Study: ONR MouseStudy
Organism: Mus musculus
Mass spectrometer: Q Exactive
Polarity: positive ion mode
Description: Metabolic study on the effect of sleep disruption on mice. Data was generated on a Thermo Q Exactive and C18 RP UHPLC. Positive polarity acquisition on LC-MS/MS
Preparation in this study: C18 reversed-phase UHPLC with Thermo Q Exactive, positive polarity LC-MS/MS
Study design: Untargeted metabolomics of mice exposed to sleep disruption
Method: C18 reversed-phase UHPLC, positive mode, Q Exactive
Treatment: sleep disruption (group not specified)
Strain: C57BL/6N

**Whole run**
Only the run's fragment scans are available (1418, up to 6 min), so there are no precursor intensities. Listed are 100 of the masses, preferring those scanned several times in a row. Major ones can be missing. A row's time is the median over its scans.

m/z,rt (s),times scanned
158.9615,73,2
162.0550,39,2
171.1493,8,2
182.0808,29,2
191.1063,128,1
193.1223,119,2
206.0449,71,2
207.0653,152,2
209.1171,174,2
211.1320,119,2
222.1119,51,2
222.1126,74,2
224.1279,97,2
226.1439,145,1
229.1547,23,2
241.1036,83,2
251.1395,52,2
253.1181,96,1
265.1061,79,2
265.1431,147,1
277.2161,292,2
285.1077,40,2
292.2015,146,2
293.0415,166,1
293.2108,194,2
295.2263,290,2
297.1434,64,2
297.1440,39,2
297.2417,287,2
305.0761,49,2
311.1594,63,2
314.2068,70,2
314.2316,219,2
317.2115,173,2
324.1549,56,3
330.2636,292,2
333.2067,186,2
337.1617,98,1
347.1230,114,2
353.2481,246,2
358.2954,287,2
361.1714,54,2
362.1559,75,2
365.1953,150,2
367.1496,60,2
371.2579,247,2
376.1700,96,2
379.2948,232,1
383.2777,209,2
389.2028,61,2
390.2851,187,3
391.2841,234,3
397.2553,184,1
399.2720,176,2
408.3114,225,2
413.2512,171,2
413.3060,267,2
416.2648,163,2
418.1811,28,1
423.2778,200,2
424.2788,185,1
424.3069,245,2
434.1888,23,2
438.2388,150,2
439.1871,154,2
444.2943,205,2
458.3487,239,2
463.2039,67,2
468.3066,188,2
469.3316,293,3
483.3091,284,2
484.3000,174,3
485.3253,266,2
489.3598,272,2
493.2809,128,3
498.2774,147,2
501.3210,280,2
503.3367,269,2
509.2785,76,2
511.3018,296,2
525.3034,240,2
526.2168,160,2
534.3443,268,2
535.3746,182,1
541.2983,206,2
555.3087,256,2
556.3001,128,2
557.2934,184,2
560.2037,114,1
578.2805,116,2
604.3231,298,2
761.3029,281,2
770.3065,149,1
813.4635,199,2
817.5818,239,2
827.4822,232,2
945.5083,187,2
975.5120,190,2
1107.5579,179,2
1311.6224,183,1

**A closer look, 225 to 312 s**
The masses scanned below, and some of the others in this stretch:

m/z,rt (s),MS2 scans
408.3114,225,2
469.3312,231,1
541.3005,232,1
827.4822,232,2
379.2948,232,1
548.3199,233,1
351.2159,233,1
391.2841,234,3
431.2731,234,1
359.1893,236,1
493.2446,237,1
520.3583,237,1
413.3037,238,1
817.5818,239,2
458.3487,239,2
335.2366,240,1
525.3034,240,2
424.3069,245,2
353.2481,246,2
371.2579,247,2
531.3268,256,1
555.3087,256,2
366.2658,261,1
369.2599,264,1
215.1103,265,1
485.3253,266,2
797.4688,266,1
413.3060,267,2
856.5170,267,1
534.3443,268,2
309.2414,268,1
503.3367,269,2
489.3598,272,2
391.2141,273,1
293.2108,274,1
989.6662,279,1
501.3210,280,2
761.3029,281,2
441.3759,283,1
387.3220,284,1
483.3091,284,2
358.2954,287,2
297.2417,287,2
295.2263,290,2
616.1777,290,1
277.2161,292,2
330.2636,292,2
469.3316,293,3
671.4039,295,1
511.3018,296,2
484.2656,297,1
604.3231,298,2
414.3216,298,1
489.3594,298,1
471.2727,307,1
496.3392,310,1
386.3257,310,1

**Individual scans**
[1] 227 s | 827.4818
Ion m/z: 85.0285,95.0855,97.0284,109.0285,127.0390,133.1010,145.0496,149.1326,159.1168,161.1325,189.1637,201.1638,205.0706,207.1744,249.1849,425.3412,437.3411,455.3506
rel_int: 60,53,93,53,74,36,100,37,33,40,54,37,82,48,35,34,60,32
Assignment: C43H71O15+; most likely C43H70O15 as [M+H]+. No structure assigned. Likely class: Prenol lipids.
Fragment ions: 85.0285 C4H5O2+; 95.0855 C7H11+; 97.0284 C5H5O2+; 109.0285 C6H5O2+; 127.0390 C6H7O3+; 133.1010 C10H13+; 145.0496 C6H9O4+; 149.1326 C11H17+; 159.1168 C12H15+; 161.1325 C12H17+; 189.1637 C14H21+; 201.1638 C15H21+; 205.0706 C8H13O6+; 207.1744 C14H23O+; 249.1849 C16H25O2+; 425.3412 C29H45O2+; 437.3411 C30H45O2+; 455.3506 C30H47O3+

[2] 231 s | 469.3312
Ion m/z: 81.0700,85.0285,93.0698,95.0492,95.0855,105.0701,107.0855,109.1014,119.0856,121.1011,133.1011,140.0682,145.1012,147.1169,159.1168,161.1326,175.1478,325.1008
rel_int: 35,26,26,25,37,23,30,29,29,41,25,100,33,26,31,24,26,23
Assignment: Fragments with one fitting formula: 161.1326 C12H17+, 159.1168 C12H15+, 147.1169 C11H15+, 145.1012 C11H13+, 133.1011 C10H13+, 121.1011 C9H13+, 119.0856 C9H11+, 109.1014 C8H13+, 107.0855 C8H11+, 105.0701 C8H9+, 95.0855 C7H11+, 93.0698 C7H9+, 85.0285 C4H5O2+, 81.0700 C6H9+. Formula: undetermined. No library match.

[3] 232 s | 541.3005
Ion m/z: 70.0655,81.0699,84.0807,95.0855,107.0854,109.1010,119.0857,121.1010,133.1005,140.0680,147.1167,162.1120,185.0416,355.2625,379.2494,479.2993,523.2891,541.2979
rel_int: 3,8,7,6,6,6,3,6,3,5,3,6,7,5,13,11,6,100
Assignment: Precursor loses H2O to 523.2891, C6H10O5 to 379.2494. Fragments with one fitting formula: 147.1167 C11H15+, 133.1005 C10H13+, 121.1010 C9H13+, 119.0857 C9H11+, 109.1010 C8H13+, 107.0854 C8H11+, 95.0855 C7H11+, 84.0807 C5H10N+, 81.0699 C6H9+, 70.0655 C4H8N+. Commonly read as 84.0807 (lysine or pipecolate immonium), 70.0655 (proline immonium), though other structures fit. Formula: undetermined. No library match.

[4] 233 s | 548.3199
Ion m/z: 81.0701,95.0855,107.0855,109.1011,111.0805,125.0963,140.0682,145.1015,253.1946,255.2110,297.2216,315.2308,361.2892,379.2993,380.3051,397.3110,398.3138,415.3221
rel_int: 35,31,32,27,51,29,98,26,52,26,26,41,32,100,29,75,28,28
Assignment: Fragments with one fitting formula: 145.1015 C11H13+, 125.0963 C8H13O+, 109.1011 C8H13+, 107.0855 C8H11+, 95.0855 C7H11+, 81.0701 C6H9+. Candidate ion formulas, none certain: C28H47NNaO8+ 0.14. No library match.

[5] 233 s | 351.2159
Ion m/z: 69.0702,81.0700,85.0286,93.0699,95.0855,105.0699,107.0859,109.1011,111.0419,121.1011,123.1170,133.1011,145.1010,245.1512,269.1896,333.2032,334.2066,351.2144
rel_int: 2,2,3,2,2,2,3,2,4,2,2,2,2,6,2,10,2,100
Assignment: The ion is C20H31O5+.
Fragment ions: 69.0702 C5H9+; 81.0700 C6H9+; 85.0286 C4H5O2+; 93.0699 C7H9+; 95.0855 C7H11+; 105.0699 C8H9+; 107.0859 C8H11+; 109.1011 C8H13+; 121.1011 C9H13+; 123.1170 C9H15+; 133.1011 C10H13+; 145.1010 C11H13+; 269.1896 C19H25O+; 351.2144 C20H31O5+ (precursor)

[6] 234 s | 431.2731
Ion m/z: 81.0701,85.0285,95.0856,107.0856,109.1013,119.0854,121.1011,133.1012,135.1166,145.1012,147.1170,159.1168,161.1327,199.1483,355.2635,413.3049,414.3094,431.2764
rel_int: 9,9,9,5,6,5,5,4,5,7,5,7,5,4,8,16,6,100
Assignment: Fragments with one fitting formula: 161.1327 C12H17+, 159.1168 C12H15+, 147.1170 C11H15+, 145.1012 C11H13+, 135.1166 C10H15+, 133.1012 C10H13+, 121.1011 C9H13+, 119.0854 C9H11+, 109.1013 C8H13+, 107.0856 C8H11+, 95.0856 C7H11+, 85.0285 C4H5O2+, 81.0701 C6H9+. Formula: undetermined. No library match.

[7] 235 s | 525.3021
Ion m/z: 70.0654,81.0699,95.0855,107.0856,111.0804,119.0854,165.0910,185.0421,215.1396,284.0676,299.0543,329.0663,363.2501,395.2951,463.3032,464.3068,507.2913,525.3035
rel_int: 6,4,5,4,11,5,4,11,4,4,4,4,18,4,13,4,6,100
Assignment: Precursor loses H2O to 507.2913, C6H10O5 to 363.2501. Fragments with one fitting formula: 119.0854 C9H11+, 107.0856 C8H11+, 95.0855 C7H11+, 81.0699 C6H9+, 70.0654 C4H8N+. Commonly read as 70.0654 (proline immonium), though other structures fit. Candidate ion formulas, none certain: C24H49N2O6S2+ 0.08. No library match.

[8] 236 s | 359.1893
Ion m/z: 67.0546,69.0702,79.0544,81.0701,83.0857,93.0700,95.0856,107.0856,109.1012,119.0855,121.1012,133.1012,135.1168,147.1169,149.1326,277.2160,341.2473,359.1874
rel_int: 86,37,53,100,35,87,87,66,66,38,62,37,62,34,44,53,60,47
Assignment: Fragments with one fitting formula: 149.1326 C11H17+, 147.1169 C11H15+, 135.1168 C10H15+, 133.1012 C10H13+, 121.1012 C9H13+, 119.0855 C9H11+, 109.1012 C8H13+, 107.0856 C8H11+, 95.0856 C7H11+, 93.0700 C7H9+, 83.0857 C6H11+, 81.0701 C6H9+, 79.0544 C6H7+, 69.0702 C5H9+, 67.0546 C5H7+. Formula: undetermined. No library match.

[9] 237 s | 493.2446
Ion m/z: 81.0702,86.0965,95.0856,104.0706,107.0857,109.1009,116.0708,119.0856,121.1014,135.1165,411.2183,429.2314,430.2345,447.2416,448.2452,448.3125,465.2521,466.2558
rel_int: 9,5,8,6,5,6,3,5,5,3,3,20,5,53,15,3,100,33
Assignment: Best ion formula, uncertain: C26H37O9+. A better scan would help confirm this.

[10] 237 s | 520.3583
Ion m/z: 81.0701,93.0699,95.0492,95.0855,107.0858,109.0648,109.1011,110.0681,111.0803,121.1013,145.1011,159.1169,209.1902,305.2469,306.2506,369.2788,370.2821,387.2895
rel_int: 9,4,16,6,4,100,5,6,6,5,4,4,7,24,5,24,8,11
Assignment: Fragments with one fitting formula: 95.0855 C7H11+, 81.0701 C6H9+. Formula: undetermined. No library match.

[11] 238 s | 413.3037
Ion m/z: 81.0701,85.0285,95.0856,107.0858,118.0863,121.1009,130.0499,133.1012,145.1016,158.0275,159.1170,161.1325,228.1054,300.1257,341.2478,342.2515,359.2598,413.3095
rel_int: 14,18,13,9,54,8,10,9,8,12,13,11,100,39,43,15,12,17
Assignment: The ion is C27H41O3+. A better scan would help confirm this. Much of the strong signal is not assigned to this ion.

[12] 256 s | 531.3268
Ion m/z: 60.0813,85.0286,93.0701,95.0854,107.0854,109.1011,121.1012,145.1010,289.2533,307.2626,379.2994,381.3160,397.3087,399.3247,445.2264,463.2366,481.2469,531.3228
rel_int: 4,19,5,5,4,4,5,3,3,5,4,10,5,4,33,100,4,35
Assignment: Fragments with one fitting formula: 95.0854 C7H11+, 93.0701 C7H9+, 85.0286 C4H5O2+. Commonly read as 85.0286 (the acylcarnitine marker), though other structures fit. Formula: undetermined. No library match.

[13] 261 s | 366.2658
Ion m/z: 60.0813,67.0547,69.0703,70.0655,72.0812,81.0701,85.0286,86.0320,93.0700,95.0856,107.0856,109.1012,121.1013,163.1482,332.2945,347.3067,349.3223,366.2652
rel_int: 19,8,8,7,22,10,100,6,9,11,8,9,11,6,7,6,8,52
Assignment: Tentatively the lipid CAR 14:3 (C21H35NO4, [M+H]+).
Fragment ions: 60.0813 C3H10N+; 67.0547 C5H7+; 69.0703 C5H9+; 70.0655 C4H8N+; 72.0812 C4H10N+; 81.0701 C6H9+; 85.0286 C4H5O2+; 93.0700 C7H9+; 95.0856 C7H11+; 107.0856 C8H11+; 109.1012 C8H13+; 121.1013 C9H13+; 163.1482 C12H19+; 366.2652 C21H36NO4+ (precursor)

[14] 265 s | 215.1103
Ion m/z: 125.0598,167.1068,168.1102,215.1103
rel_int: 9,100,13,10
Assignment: Precursor loses CH4S to 167.1068. Candidate ion formulas, none certain: C11H19O2S+ 0.39. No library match.

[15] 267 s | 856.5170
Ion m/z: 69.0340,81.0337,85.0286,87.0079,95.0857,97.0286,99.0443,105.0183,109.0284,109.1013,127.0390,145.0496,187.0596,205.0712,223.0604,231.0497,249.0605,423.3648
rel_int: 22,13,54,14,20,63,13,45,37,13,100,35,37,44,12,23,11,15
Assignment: Fragments with one fitting formula: 109.1013 C8H13+, 105.0183 C3H5O4+, 99.0443 C5H7O2+, 97.0286 C5H5O2+, 95.0857 C7H11+, 87.0079 C3H3O3+, 85.0286 C4H5O2+, 81.0337 C5H5O+, 69.0340 C4H5O+. Formula: undetermined. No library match.

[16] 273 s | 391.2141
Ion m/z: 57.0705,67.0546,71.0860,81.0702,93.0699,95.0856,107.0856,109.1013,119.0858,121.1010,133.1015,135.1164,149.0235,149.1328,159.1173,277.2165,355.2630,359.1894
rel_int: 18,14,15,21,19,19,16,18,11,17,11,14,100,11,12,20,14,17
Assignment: Precursor loses CH4O to 359.1894. Fragments with one fitting formula: 159.1173 C12H15+, 149.1328 C11H17+, 135.1164 C10H15+, 133.1015 C10H13+, 121.1010 C9H13+, 119.0858 C9H11+, 109.1013 C8H13+, 107.0856 C8H11+, 95.0856 C7H11+, 93.0699 C7H9+, 81.0702 C6H9+, 71.0860 C5H11+, 67.0546 C5H7+, 57.0705 C4H9+. Candidate ion formulas, none certain: C21H32N2O3P+ 0.22. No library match.

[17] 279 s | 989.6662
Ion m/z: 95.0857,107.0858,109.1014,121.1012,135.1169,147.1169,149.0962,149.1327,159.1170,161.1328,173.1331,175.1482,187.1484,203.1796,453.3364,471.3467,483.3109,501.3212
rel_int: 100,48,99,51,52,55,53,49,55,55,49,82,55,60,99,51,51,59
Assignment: Fragments with one fitting formula: 173.1331 C13H17+, 161.1328 C12H17+, 159.1170 C12H15+, 149.1327 C11H17+, 147.1169 C11H15+, 135.1169 C10H15+, 121.1012 C9H13+, 109.1014 C8H13+, 107.0858 C8H11+, 95.0857 C7H11+. Formula: undetermined. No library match.

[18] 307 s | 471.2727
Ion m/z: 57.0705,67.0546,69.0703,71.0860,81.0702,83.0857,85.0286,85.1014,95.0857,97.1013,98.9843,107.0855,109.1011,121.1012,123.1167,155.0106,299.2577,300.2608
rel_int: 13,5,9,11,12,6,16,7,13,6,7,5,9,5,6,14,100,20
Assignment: Likely the lipid LPG 15:0 (C21H43O9P, [M+H]+).
Fragment ions: 57.0705 C4H9+; 67.0546 C5H7+; 69.0703 C5H9+; 71.0860 C5H11+; 81.0702 C6H9+; 83.0857 C6H11+; 85.0286 C4H5O2+; 85.1014 C6H13+; 95.0857 C7H11+; 97.1013 C7H13+; 98.9843 H4O4P+; 107.0855 C8H11+; 109.1011 C8H13+; 121.1012 C9H13+; 123.1167 C9H15+; 155.0106 C3H8O5P+; 299.2577 C18H35O3+

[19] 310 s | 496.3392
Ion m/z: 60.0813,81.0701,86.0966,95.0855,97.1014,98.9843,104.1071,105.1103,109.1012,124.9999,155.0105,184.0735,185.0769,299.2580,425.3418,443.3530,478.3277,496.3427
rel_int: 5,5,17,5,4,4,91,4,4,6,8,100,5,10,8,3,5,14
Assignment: Level 3: LPC 16:0 | C24H50NO7P | [M+H]+.
Fragment ions: 60.0813 C3H10N+; 81.0701 C6H9+; 86.0966 C5H12N+; 95.0855 C7H11+; 98.9843 H4O4P+; 104.1071 C5H14NO+; 124.9999 C2H6O4P+; 155.0105 C3H8O5P+; 184.0735 C5H15NO4P+; 299.2580 C18H35O3+; 478.3277 C24H49NO6P+ (loss of H2O); 496.3427 C24H51NO7P+ (precursor)

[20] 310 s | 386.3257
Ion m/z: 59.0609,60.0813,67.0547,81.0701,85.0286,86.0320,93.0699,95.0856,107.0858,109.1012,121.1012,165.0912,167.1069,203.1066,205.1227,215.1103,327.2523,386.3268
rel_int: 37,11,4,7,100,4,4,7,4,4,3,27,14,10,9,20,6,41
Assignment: CAR 15:0, C22H43NO4, [M+H]+; acylcarnitine by its class-specific fragments.
Fragment ions: 60.0813 C3H10N+; 81.0701 C6H9+; 85.0286 C4H5O2+; 93.0699 C7H9+; 95.0856 C7H11+; 107.0858 C8H11+; 109.1012 C8H13+; 165.0912 C10H13O2+; 167.1069 C10H15O2+; 205.1227 C13H17O2+; 327.2523 C19H35O4+ (loss of C3H9N); 386.3268 C22H44NO4+ (precursor)

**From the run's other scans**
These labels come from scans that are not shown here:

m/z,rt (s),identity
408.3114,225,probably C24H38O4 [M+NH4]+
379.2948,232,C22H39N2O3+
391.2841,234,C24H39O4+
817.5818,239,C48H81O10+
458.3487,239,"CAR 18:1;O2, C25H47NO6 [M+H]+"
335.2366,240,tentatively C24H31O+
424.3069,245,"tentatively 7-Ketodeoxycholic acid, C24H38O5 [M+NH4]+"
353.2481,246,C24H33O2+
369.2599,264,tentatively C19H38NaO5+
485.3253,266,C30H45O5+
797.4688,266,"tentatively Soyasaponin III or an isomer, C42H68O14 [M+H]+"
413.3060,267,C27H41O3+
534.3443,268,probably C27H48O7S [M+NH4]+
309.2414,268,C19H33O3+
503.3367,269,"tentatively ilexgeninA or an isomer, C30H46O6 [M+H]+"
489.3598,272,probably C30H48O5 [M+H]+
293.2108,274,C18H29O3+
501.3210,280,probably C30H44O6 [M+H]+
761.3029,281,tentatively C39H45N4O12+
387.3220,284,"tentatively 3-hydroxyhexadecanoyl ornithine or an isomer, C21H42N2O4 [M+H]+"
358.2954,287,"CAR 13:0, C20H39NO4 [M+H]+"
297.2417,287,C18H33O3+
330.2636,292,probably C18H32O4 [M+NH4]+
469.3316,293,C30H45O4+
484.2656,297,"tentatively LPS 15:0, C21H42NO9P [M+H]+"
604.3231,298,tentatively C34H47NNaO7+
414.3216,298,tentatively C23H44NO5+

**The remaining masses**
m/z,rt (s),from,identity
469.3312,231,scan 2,not assigned
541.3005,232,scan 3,not assigned
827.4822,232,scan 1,probably C43H70O15 [M+H]+
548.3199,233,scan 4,not assigned
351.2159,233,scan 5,C20H31O5+
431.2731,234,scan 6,not assigned
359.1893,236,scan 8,not assigned
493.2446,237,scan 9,tentatively C26H37O9+
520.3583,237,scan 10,not assigned
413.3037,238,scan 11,probably C27H41O3+ (the spectrum may be mixed)
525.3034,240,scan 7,not assigned
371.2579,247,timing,probably [M+H-2H2O]+ of the molecule that gives 424.3069 (tentatively 7-Ketodeoxycholic acid)
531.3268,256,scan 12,not assigned
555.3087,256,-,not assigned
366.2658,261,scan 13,"tentatively CAR 14:3, C21H35NO4 [M+H]+"
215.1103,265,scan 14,not assigned
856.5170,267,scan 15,not assigned
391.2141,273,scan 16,not assigned
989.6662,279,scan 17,not assigned
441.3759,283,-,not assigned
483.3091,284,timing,probably [M+H-H2O]+ of the molecule that gives 501.3210 (C30H44O6)
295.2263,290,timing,probably [M+H-H2O]+ of the molecule that gives 330.2636 (C18H32O4)
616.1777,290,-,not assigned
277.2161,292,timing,probably [M+H-2H2O]+ of the molecule that gives 330.2636 (C18H32O4)
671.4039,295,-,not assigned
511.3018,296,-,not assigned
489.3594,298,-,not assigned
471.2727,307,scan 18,"likely LPG 15:0, C21H43O9P [M+H]+"
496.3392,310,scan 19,"LPC 16:0, C24H50NO7P [M+H]+"
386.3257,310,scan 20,"CAR 15:0, C22H43NO4 [M+H]+"

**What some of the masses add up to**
- At 245 s, 2 masses probably come from one molecule, tentatively 7-Ketodeoxycholic acid (C24H38O5): 424.3069 [M+NH4]+ and 371.2579 [M+H-2H2O]+.
- At 280 s, 2 masses probably come from one molecule, C30H44O6: 501.3210 [M+H]+ and 483.3091 [M+H-H2O]+.
- At 292 s, 3 masses probably come from one molecule, C18H32O4: 330.2636 [M+NH4]+, 295.2263 [M+H-H2O]+ and 277.2161 [M+H-2H2O]+.